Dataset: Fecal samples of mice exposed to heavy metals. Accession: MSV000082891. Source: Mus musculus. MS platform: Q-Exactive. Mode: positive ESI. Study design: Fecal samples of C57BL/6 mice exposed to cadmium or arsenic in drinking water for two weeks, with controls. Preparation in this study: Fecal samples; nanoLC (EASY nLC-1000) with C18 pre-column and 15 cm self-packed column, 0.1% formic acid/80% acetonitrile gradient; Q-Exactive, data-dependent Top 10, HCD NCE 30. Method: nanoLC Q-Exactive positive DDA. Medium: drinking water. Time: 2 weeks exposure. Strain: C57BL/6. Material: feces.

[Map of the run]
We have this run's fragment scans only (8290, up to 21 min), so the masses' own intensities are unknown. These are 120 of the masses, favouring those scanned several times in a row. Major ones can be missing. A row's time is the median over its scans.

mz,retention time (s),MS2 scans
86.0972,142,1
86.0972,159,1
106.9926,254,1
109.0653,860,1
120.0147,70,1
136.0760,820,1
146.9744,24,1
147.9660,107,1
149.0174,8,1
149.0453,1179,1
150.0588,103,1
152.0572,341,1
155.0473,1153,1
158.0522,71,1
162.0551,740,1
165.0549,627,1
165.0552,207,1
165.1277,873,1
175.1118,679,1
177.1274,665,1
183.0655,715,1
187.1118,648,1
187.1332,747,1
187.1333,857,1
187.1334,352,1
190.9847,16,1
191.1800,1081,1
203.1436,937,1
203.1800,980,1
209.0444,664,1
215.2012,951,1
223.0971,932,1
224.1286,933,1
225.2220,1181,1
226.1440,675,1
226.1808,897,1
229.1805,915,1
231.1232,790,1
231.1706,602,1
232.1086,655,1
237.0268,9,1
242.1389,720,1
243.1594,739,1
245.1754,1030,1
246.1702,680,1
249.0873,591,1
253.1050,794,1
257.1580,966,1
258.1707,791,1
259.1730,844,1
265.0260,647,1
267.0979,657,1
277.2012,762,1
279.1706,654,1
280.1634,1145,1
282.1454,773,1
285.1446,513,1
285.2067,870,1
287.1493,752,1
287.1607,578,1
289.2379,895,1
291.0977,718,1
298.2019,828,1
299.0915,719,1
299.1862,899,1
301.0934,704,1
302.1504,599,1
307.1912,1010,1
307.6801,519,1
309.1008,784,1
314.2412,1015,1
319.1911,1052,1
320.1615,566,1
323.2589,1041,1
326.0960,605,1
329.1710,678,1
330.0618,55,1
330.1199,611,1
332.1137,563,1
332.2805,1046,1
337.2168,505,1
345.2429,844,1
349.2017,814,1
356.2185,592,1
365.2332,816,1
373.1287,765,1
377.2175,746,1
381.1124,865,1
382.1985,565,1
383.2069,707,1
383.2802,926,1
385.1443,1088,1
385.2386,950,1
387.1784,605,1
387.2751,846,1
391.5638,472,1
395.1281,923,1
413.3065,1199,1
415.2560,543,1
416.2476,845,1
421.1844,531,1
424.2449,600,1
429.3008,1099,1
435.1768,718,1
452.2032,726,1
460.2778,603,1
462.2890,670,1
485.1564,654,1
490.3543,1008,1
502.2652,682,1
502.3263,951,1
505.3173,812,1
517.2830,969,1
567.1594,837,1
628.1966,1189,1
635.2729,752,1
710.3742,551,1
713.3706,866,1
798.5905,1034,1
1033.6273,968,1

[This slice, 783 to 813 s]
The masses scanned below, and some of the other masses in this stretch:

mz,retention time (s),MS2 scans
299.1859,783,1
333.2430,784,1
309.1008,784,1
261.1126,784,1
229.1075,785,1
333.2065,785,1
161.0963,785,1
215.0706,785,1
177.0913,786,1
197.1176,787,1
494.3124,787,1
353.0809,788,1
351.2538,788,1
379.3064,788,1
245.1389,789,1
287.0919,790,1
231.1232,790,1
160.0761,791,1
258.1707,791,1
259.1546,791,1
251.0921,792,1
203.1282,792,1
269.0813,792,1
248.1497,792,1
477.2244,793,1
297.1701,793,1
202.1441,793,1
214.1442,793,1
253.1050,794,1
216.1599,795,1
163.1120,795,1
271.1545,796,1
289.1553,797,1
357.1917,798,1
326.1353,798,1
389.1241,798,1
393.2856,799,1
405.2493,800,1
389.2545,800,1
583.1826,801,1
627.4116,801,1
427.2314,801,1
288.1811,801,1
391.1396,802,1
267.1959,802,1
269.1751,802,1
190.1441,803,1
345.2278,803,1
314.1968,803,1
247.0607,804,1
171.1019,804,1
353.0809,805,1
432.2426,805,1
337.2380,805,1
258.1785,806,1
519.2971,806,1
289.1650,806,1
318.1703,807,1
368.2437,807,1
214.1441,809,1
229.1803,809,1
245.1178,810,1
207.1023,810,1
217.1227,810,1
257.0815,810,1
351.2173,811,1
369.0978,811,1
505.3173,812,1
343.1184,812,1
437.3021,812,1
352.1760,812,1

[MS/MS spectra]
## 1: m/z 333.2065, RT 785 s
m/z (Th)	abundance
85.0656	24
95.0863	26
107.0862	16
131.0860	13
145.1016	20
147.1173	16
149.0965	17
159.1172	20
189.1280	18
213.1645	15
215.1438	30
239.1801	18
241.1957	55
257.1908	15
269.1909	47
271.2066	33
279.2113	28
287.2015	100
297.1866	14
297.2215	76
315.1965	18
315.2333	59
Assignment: C20H29O4+; most likely C20H28O4 as [M+H]+. No structure assigned. Confidence 0.74.
Candidates for C20H28O4 [M+H]+, with the chance of each: 0.12 Gibberellin A12, C=C1CC23CC1CCC2C1(C)CCCC(C)(C(=O)O)C1C3C(=O)O; 0.88 not listed
Peak assignments: 85.0656 = C5H9O+; 95.0863 = C7H11+; 107.0862 = C8H11+; 131.0860 = C10H11+; 145.1016 = C11H13+; 147.1173 = C11H15+; 149.0965 = C10H13O+; 159.1172 = C12H15+; 189.1280 = C13H17O+; 213.1645 = C16H21+; 215.1438 = C15H19O+; 239.1801 = C18H23+; 241.1957 = C18H25+; 257.1908 = C18H25O+; 269.1909 = C19H25O+; 271.2066 = C19H27O+; 287.2015 = C19H27O2+; 297.1866 = C20H25O2+; 315.1965 = C20H27O3+

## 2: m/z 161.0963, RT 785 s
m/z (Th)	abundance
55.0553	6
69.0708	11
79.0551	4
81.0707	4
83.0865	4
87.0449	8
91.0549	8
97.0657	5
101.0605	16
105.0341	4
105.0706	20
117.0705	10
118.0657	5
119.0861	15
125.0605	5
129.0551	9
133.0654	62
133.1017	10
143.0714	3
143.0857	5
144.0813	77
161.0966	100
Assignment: Ion formula C11H13O+; adduct and structure open. Confidence 0.99.
Peak assignments: 55.0553 = C4H7+; 69.0708 = C5H9+; 79.0551 = C6H7+; 81.0707 = C6H9+; 91.0549 = C7H7+; 97.0657 = C6H9O+; 105.0341 = C7H5O+; 105.0706 = C8H9+; 117.0705 = C9H9+; 119.0861 = C9H11+; 133.0654 = C9H9O+; 133.1017 = C10H13+; 143.0857 = C11H11+; 161.0966 = precursor

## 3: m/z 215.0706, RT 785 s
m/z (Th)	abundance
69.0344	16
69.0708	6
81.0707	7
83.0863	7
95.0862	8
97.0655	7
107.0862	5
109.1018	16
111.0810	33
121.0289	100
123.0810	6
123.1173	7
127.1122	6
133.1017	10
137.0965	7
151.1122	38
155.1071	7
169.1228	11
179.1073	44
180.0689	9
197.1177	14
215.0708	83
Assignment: C13H11O3+; most likely C13H10O3 as [M+H]+. No structure assigned.

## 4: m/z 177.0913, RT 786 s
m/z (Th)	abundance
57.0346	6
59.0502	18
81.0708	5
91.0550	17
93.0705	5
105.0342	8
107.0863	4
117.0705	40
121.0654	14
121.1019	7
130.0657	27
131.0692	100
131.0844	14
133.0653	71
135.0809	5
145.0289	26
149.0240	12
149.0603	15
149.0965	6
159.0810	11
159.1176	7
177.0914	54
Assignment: Ion formula C11H13O2+; adduct and structure open. Confidence 0.99.
Peak assignments: 57.0346 = C3H5O+; 59.0502 = C3H7O+; 81.0708 = C6H9+; 91.0550 = C7H7+; 93.0705 = C7H9+; 105.0342 = C7H5O+; 107.0863 = C8H11+; 117.0705 = C9H9+; 121.0654 = C8H9O+; 121.1019 = C9H13+; 133.0653 = C9H9O+; 135.0809 = C9H11O+; 149.0603 = C9H9O2+; 149.0965 = C10H13O+; 159.0810 = C11H11O+; 177.0914 = precursor

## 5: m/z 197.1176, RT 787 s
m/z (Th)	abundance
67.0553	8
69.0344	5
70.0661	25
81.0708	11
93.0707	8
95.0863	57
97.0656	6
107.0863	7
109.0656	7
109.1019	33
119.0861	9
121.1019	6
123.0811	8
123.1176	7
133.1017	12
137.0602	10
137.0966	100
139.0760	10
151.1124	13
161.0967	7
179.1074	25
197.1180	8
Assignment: Precursor loses H2O to 179.1074, CH2O2 to 151.1124, C2H4O2 to 137.0966, CH2O2 + H2O to 133.1017. Small ions: 133.1017 C10H13+, 123.1176 C9H15+, 123.0811 C8H11O+, 121.1019 C9H13+, 119.0861 C9H11+, 109.1019 C8H13+, 109.0656 C7H9O+, 107.0863 C8H11+, 97.0656 C6H9O+, 95.0863 C7H11+, 93.0707 C7H9+, 81.0708 C6H9+, 69.0344 C4H5O+, 67.0553 C5H7+. No formula scored well. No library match.

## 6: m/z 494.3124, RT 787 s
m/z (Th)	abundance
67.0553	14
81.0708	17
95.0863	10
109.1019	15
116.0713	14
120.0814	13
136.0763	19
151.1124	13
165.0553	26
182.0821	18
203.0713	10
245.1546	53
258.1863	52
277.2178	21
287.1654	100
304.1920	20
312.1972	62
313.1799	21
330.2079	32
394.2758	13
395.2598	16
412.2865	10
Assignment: C27H44NO7+; most likely C27H43NO7 as [M+H]+. No structure assigned. Confidence 0.87.
Peak assignments: 67.0553 = C5H7+; 81.0708 = C6H9+; 95.0863 = C7H11+; 109.1019 = C8H13+; 116.0713 = C5H10NO2+; 120.0814 = C8H10N+; 136.0763 = C8H10NO+; 151.1124 = C10H15O+; 165.0553 = C9H9O3+; 182.0821 = C9H12NO3+; 203.0713 = C12H11O3+; 245.1546 = C16H21O2+; 258.1863 = C17H24NO+; 277.2178 = C18H29O2+; 287.1654 = C18H23O3+; 304.1920 = C18H26NO3+; 330.2079 = C20H28NO3+; 394.2758 = C26H36NO2+; 395.2598 = C26H35O3+; 412.2865 = C26H38NO3+

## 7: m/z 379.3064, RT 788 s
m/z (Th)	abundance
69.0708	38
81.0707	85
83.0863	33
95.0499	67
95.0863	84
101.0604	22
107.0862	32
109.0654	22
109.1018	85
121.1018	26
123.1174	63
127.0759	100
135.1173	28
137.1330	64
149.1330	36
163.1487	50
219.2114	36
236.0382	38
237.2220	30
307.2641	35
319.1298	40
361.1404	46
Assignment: Candidate ion formulas, none certain: C20H43O6+ 0.52. If right, neutral C20H42O6, [M+H]+. If C20H43O6+: peaks explained: 307.2641 C20H35O2+, 163.1487 C12H19+, 149.1330 C11H17+, 137.1330 C10H17+, 135.1173 C10H15+, 127.0759 C7H11O2+, 123.1174 C9H15+, 121.1018 C9H13+, 109.1018 C8H13+, 109.0654 C7H9O+, 107.0862 C8H11+, 101.0604 C5H9O2+, 95.0863 C7H11+, 95.0499 C6H7O+, 83.0863 C6H11+, 81.0707 C6H9+, 69.0708 C5H9+. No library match.

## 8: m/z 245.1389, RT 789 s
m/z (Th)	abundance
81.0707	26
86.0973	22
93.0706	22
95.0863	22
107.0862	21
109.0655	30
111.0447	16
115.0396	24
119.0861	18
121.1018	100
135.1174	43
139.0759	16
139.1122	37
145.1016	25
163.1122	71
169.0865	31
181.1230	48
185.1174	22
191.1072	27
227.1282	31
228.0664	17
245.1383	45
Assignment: Precursor loses H2O to 227.1282, 3 H2O to 191.1072, C2H4O2 to 185.1174, CH2O2 + H2O to 181.1230. Small ions: 135.1174 C10H15+, 121.1018 C9H13+, 115.0396 C5H7O3+, 111.0447 C6H7O2+, 109.0655 C7H9O+, 107.0862 C8H11+, 95.0863 C7H11+, 93.0706 C7H9+, 86.0973 C5H12N+, 81.0707 C6H9+. Commonly read as 86.0973 (leucine or isoleucine immonium), though other structures fit. No formula scored well. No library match.

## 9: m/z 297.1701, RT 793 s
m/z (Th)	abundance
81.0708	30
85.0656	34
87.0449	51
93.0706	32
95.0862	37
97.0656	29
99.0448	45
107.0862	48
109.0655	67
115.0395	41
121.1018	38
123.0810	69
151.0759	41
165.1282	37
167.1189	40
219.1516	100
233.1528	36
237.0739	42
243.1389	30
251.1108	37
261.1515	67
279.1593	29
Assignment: Ion formula C16H25O5+; adduct and structure open. Confidence 0.99.
Peak assignments: 81.0708 = C6H9+; 85.0656 = C5H9O+; 87.0449 = C4H7O2+; 93.0706 = C7H9+; 95.0862 = C7H11+; 97.0656 = C6H9O+; 99.0448 = C5H7O2+; 107.0862 = C8H11+; 109.0655 = C7H9O+; 115.0395 = C5H7O3+; 121.1018 = C9H13+; 123.0810 = C8H11O+; 151.0759 = C9H11O2+; 165.1282 = C11H17O+; 243.1389 = C16H19O2+; 279.1593 = C16H23O4+

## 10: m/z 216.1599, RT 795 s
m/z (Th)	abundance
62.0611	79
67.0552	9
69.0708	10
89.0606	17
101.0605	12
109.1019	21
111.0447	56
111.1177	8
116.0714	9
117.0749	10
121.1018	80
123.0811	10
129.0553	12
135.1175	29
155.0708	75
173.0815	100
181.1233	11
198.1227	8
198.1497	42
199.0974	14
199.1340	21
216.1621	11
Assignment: Ion formula C11H22NO3+; adduct and structure open. Confidence 0.97.
Peak assignments: 62.0611 = C2H8NO+; 67.0552 = C5H7+; 69.0708 = C5H9+; 101.0605 = C5H9O2+; 109.1019 = C8H13+; 111.0447 = C6H7O2+; 111.1177 = C8H15+; 116.0714 = C5H10NO2+; 121.1018 = C9H13+; 123.0811 = C8H11O+; 129.0553 = C6H9O3+; 135.1175 = C10H15+; 181.1233 = C11H17O2+; 198.1497 = C11H20NO2+; 199.1340 = C11H19O3+; 216.1621 = precursor

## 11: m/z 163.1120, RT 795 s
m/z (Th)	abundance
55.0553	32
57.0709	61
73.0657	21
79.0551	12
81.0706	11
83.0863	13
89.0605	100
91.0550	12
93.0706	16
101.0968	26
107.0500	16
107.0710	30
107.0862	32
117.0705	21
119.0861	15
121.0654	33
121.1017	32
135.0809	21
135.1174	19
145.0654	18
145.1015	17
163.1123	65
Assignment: Ion formula C11H15O+; adduct and structure open. Confidence 0.97.
Peak assignments: 55.0553 = C4H7+; 57.0709 = C4H9+; 73.0657 = C4H9O+; 79.0551 = C6H7+; 81.0706 = C6H9+; 83.0863 = C6H11+; 91.0550 = C7H7+; 93.0706 = C7H9+; 107.0500 = C7H7O+; 107.0862 = C8H11+; 117.0705 = C9H9+; 119.0861 = C9H11+; 121.0654 = C8H9O+; 121.1017 = C9H13+; 135.0809 = C9H11O+; 135.1174 = C10H15+; 145.1015 = C11H13+; 163.1123 = precursor

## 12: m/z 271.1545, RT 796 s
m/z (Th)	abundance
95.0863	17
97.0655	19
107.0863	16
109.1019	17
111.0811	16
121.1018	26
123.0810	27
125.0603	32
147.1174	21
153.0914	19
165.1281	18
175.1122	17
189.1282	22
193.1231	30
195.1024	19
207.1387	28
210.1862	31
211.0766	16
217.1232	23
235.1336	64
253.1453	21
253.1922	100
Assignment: C14H23O5+; most likely C14H22O5 as [M+H]+. No structure assigned. Confidence 0.74.
Peak assignments: 95.0863 = C7H11+; 97.0655 = C6H9O+; 107.0863 = C8H11+; 109.1019 = C8H13+; 111.0811 = C7H11O+; 121.1018 = C9H13+; 123.0810 = C8H11O+; 125.0603 = C7H9O2+; 147.1174 = C11H15+; 153.0914 = C9H13O2+; 165.1281 = C11H17O+; 175.1122 = C12H15O+; 189.1282 = C13H17O+; 193.1231 = C12H17O2+; 195.1024 = C11H15O3+; 207.1387 = C13H19O2+; 217.1232 = C14H17O2+; 235.1336 = C14H19O3+; 253.1453 = C14H21O4+

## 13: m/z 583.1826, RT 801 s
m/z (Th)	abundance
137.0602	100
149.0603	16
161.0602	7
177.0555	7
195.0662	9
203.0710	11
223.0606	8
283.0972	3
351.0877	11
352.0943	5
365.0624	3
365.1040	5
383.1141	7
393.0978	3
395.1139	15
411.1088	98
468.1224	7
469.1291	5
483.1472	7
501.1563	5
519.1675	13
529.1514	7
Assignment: Precursor loses CH2O2 + H2O to 519.1675. Candidate ion formulas, none certain: C30H31O12+ 0.74. If right, neutral C30H30O12, [M+H]+. If C30H31O12+: fragments: 529.1514 C30H25O9+, 519.1675 C29H27O9+, 501.1563 C29H25O8+, 483.1472 C29H23O7+, 469.1291 C28H21O7+, 411.1088 C22H19O8+, 395.1139 C22H19O7+, 383.1141 C21H19O7+, 365.1040 C21H17O6+, 351.0877 C20H15O6+, 223.0606 C11H11O5+, 203.0710 C12H11O3+, 195.0662 C10H11O4+, 177.0555 C10H9O3+, 161.0602 C10H9O2+, 149.0603 C9H9O2+, 137.0602 C8H9O2+. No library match.

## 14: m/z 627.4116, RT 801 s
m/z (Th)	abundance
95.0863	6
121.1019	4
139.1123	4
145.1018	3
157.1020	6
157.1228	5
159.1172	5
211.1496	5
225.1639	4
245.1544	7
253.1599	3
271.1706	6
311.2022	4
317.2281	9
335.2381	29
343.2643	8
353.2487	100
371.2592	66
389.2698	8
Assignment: Small ions: 157.1020 C12H13+, 95.0863 C7H11+. No formula scored well. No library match.

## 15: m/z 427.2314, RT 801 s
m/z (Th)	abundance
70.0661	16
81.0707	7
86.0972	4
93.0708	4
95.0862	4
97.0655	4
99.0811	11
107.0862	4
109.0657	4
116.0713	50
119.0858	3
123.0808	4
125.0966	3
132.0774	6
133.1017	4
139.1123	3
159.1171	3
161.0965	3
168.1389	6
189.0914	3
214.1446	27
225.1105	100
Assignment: Small ions: 116.0713 C5H10NO2+, 99.0811 C6H11O+, 81.0707 C6H9+, 70.0661 C4H8N+. Commonly read as 70.0661 (proline immonium), though other structures fit. No formula scored well. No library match.

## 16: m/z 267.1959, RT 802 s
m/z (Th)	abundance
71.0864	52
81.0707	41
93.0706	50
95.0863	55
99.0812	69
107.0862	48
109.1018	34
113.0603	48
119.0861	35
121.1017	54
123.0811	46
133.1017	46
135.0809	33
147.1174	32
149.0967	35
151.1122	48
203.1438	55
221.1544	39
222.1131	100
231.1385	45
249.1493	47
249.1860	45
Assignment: C16H27O3+; most likely C16H26O3 as [M+H]+. No structure assigned. Confidence 0.79.
Peak assignments: 71.0864 = C5H11+; 81.0707 = C6H9+; 93.0706 = C7H9+; 95.0863 = C7H11+; 99.0812 = C6H11O+; 107.0862 = C8H11+; 109.1018 = C8H13+; 113.0603 = C6H9O2+; 119.0861 = C9H11+; 121.1017 = C9H13+; 123.0811 = C8H11O+; 133.1017 = C10H13+; 135.0809 = C9H11O+; 147.1174 = C11H15+; 149.0967 = C10H13O+; 151.1122 = C10H15O+; 203.1438 = C14H19O+; 221.1544 = C14H21O2+; 249.1860 = C16H25O2+

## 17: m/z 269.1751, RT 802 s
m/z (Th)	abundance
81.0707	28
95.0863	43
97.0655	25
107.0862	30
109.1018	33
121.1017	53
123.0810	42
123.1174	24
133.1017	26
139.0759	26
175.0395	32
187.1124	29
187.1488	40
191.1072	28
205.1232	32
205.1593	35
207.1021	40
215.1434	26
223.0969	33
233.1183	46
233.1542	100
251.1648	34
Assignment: C15H25O4+; most likely C15H24O4 as [M+H]+. No structure assigned. Confidence 0.85.
Peak assignments: 81.0707 = C6H9+; 95.0863 = C7H11+; 97.0655 = C6H9O+; 107.0862 = C8H11+; 109.1018 = C8H13+; 121.1017 = C9H13+; 123.0810 = C8H11O+; 123.1174 = C9H15+; 133.1017 = C10H13+; 139.0759 = C8H11O2+; 187.1124 = C13H15O+; 187.1488 = C14H19+; 191.1072 = C12H15O2+; 205.1232 = C13H17O2+; 205.1593 = C14H21O+; 207.1021 = C12H15O3+; 215.1434 = C15H19O+; 233.1542 = C15H21O2+; 251.1648 = C15H23O3+

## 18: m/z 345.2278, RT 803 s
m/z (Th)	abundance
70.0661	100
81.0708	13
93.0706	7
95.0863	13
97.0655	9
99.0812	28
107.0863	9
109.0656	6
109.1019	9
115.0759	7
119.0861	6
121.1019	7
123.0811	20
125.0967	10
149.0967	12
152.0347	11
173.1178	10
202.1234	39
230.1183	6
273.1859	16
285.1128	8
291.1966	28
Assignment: Precursor loses 3 H2O to 291.1966. Small ions: 123.0811 C8H11O+, 121.1019 C9H13+, 119.0861 C9H11+, 109.1019 C8H13+, 109.0656 C7H9O+, 107.0863 C8H11+, 99.0812 C6H11O+, 97.0655 C6H9O+, 95.0863 C7H11+, 93.0706 C7H9+, 81.0708 C6H9+, 70.0661 C4H8N+. Commonly read as 70.0661 (proline immonium), though other structures fit. No formula scored well. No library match.

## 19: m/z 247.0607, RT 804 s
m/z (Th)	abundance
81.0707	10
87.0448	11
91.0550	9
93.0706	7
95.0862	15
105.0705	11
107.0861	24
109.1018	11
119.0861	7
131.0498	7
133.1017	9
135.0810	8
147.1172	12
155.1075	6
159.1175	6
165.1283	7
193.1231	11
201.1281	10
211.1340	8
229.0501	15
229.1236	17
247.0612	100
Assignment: Best ion formula, uncertain: C13H11O5+.

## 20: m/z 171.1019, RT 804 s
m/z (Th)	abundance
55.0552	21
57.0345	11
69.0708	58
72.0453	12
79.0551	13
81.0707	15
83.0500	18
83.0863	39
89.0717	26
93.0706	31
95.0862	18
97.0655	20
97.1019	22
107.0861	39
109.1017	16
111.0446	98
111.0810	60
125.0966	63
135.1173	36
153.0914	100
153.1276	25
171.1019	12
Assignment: C9H15O3+; most likely C9H14O3 as [M+H]+. No structure assigned. Confidence 0.87.
Peak assignments: 55.0552 = C4H7+; 57.0345 = C3H5O+; 69.0708 = C5H9+; 79.0551 = C6H7+; 81.0707 = C6H9+; 83.0500 = C5H7O+; 83.0863 = C6H11+; 93.0706 = C7H9+; 95.0862 = C7H11+; 97.0655 = C6H9O+; 97.1019 = C7H13+; 107.0861 = C8H11+; 109.1017 = C8H13+; 111.0446 = C6H7O2+; 111.0810 = C7H11O+; 125.0966 = C8H13O+; 153.0914 = C9H13O2+; 171.1019 = precursor

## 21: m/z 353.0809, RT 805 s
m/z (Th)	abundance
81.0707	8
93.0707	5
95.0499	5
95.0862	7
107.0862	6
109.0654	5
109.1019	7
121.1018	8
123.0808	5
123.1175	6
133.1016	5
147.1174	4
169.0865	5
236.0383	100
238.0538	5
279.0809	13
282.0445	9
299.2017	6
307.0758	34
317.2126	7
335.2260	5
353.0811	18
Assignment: C15H17N2O6S+; most likely C15H16N2O6S as [M+H]+. No structure assigned. Confidence 0.78.
Peak assignments: 81.0707 = C6H9+; 93.0707 = C7H9+; 95.0499 = C6H7O+; 95.0862 = C7H11+; 107.0862 = C8H11+; 109.0654 = C7H9O+; 109.1019 = C8H13+; 121.1018 = C9H13+; 123.0808 = C8H11O+; 133.1016 = C10H13+; 147.1174 = C11H15+; 169.0865 = C9H13O3+; 236.0383 = C11H10NO3S+; 238.0538 = C11H12NO3S+; 279.0809 = C13H15N2O3S+; 282.0445 = C12H12NO5S+; 307.0758 = C14H15N2O4S+; 353.0811 = precursor

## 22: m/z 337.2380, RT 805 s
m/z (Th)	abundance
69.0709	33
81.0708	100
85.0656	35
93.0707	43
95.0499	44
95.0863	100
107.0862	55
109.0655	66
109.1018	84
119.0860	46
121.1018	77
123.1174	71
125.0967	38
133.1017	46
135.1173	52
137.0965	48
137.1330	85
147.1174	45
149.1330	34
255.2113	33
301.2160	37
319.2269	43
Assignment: Small ions: 149.1330 C11H17+, 147.1174 C11H15+, 137.1330 C10H17+, 135.1173 C10H15+, 133.1017 C10H13+, 123.1174 C9H15+, 121.1018 C9H13+, 119.0860 C9H11+, 109.1018 C8H13+, 109.0655 C7H9O+, 107.0862 C8H11+, 95.0863 C7H11+, 95.0499 C6H7O+, 93.0707 C7H9+, 85.0656 C5H9O+, 81.0708 C6H9+, 69.0709 C5H9+. No formula scored well. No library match.

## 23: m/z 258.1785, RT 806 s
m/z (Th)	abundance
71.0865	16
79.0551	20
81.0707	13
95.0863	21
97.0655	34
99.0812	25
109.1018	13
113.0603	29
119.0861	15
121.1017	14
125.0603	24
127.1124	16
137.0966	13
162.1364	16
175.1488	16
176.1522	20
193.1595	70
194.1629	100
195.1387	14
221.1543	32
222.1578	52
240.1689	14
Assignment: C14H25O4+; most likely C14H24O4 as [M+H]+. No structure assigned. The selected precursor is its M+1 isotope peak. Confidence 0.83.

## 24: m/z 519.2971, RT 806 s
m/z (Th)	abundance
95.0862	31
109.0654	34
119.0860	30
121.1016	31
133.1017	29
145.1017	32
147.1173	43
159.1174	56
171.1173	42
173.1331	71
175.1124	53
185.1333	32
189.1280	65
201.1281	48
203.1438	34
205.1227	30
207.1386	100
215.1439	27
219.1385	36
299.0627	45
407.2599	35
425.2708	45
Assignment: Best ion formula, uncertain: C29H43O8+. Another ion of the same compound would help confirm this. Confidence 0.58.
Peak assignments: 95.0862 = C7H11+; 109.0654 = C7H9O+; 119.0860 = C9H11+; 121.1016 = C9H13+; 133.1017 = C10H13+; 145.1017 = C11H13+; 147.1173 = C11H15+; 159.1174 = C12H15+; 171.1173 = C13H15+; 173.1331 = C13H17+; 175.1124 = C12H15O+; 185.1333 = C14H17+; 189.1280 = C13H17O+; 201.1281 = C14H17O+; 203.1438 = C14H19O+; 205.1227 = C13H17O2+; 207.1386 = C13H19O2+; 215.1439 = C15H19O+; 219.1385 = C14H19O2+; 407.2599 = C27H35O3+; 425.2708 = C27H37O4+

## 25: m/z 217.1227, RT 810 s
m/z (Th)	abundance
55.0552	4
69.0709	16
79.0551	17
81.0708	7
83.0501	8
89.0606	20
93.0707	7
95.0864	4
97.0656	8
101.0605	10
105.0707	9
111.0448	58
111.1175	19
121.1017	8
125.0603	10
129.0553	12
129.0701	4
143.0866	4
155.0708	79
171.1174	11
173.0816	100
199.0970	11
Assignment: Ion formula C14H17O2+; adduct and structure open.

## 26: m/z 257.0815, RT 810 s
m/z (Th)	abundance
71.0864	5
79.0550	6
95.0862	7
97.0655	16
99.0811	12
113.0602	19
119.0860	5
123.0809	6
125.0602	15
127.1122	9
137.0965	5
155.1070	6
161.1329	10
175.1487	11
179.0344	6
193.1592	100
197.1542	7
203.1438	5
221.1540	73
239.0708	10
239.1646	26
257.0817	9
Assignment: Ion formula C15H13O4+; adduct and structure open. Much of the strong signal is not assigned to this ion.

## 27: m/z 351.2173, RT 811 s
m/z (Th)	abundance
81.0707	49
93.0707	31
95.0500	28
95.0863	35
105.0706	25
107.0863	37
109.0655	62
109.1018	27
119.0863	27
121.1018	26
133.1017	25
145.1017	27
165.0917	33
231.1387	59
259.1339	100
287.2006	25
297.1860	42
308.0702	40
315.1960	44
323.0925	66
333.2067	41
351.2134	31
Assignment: C20H31O5+; most likely C20H30O5 as [M+H]+. No structure assigned. Confidence 0.76.
Peak assignments: 81.0707 = C6H9+; 93.0707 = C7H9+; 95.0500 = C6H7O+; 95.0863 = C7H11+; 105.0706 = C8H9+; 107.0863 = C8H11+; 109.0655 = C7H9O+; 109.1018 = C8H13+; 119.0863 = C9H11+; 121.1018 = C9H13+; 133.1017 = C10H13+; 145.1017 = C11H13+; 165.0917 = C10H13O2+; 231.1387 = C15H19O2+; 297.1860 = C20H25O2+; 315.1960 = C20H27O3+; 333.2067 = C20H29O4+

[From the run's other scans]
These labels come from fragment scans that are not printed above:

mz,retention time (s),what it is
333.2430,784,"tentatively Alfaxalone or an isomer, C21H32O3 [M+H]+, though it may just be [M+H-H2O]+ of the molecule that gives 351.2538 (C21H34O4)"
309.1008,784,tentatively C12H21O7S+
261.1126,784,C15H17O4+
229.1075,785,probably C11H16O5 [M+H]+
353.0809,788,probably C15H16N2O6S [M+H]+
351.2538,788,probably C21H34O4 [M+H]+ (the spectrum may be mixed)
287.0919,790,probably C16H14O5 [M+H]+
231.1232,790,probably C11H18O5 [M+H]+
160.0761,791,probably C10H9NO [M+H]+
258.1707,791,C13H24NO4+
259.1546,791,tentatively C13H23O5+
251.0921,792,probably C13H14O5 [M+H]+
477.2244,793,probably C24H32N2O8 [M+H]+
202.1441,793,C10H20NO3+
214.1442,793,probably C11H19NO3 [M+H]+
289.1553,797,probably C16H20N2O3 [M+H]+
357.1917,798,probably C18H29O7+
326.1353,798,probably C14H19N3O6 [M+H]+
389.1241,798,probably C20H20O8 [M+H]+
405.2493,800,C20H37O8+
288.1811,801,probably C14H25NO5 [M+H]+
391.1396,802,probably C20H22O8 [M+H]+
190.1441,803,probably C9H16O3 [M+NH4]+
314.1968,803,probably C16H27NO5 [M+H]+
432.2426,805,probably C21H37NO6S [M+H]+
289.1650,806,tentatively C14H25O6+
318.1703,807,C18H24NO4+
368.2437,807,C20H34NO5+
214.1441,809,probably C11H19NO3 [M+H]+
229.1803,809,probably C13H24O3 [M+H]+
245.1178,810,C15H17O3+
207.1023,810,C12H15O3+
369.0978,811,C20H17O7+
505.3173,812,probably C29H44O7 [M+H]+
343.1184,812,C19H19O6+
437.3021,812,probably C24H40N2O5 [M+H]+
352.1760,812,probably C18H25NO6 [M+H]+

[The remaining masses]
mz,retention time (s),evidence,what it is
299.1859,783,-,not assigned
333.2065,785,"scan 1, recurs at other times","probably C20H28O4 [M+H]+ (perhaps background, or a peak's tail)"
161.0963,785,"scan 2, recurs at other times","C11H13O+ (perhaps background, or a peak's tail)"
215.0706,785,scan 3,probably C13H10O3 [M+H]+
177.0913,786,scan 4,C11H13O2+
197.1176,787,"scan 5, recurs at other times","not assigned (perhaps background, or a peak's tail)"
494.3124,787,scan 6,probably C27H43NO7 [M+H]+
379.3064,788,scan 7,not assigned
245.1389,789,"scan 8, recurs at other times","not assigned (perhaps background, or a peak's tail)"
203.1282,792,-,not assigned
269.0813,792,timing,probably [M+H-H2O]+ of the molecule that gives 287.0919 (C16H14O5)
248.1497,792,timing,probably [M+NH4]+ of the molecule that gives 231.1232 (C11H18O5)
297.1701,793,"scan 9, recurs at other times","C16H25O5+ (perhaps background, or a peak's tail)"
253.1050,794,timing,probably [M+Na]+ of the molecule that gives 231.1232 (C11H18O5)
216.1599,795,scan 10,C11H22NO3+
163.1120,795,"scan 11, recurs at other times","C11H15O+ (perhaps background, or a peak's tail)"
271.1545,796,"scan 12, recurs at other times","probably C14H22O5 [M+H]+ (perhaps background, or a peak's tail)"
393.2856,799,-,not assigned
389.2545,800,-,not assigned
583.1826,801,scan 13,not assigned
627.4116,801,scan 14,not assigned
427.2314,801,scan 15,not assigned
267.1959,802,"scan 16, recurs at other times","probably C16H26O3 [M+H]+ (perhaps background, or a peak's tail)"
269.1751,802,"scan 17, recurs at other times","probably C15H24O4 [M+H]+ (perhaps background, or a peak's tail)"
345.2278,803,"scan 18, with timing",probably [2M+H]+ of the molecule that gives 190.1441 (C9H16O3)
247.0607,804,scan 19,tentatively C13H11O5+
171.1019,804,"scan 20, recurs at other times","probably C9H14O3 [M+H]+ (perhaps background, or a peak's tail)"
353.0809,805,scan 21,probably C15H16N2O6S [M+H]+
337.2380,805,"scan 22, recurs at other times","not assigned (perhaps background, or a peak's tail)"
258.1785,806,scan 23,perhaps an isotope peak of C14H25O4+
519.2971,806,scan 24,tentatively C29H43O8+
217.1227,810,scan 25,probably C14H17O2+
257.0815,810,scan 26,probably C15H13O4+ (the spectrum may be mixed)
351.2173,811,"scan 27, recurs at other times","probably C20H30O5 [M+H]+ (perhaps background, or a peak's tail)"

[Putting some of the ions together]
- At 790 s, 2 masses probably come from one molecule, C16H14O5: 287.0919 [M+H]+ and 269.0813 [M+H-H2O]+.
- At 790 s, 3 masses probably come from one molecule, C11H18O5: 231.1232 [M+H]+, 253.1050 [M+Na]+ and 248.1497 [M+NH4]+.
- At 803 s, 2 masses probably come from one molecule, C9H16O3: 190.1441 [M+NH4]+ and 345.2278 [2M+H]+.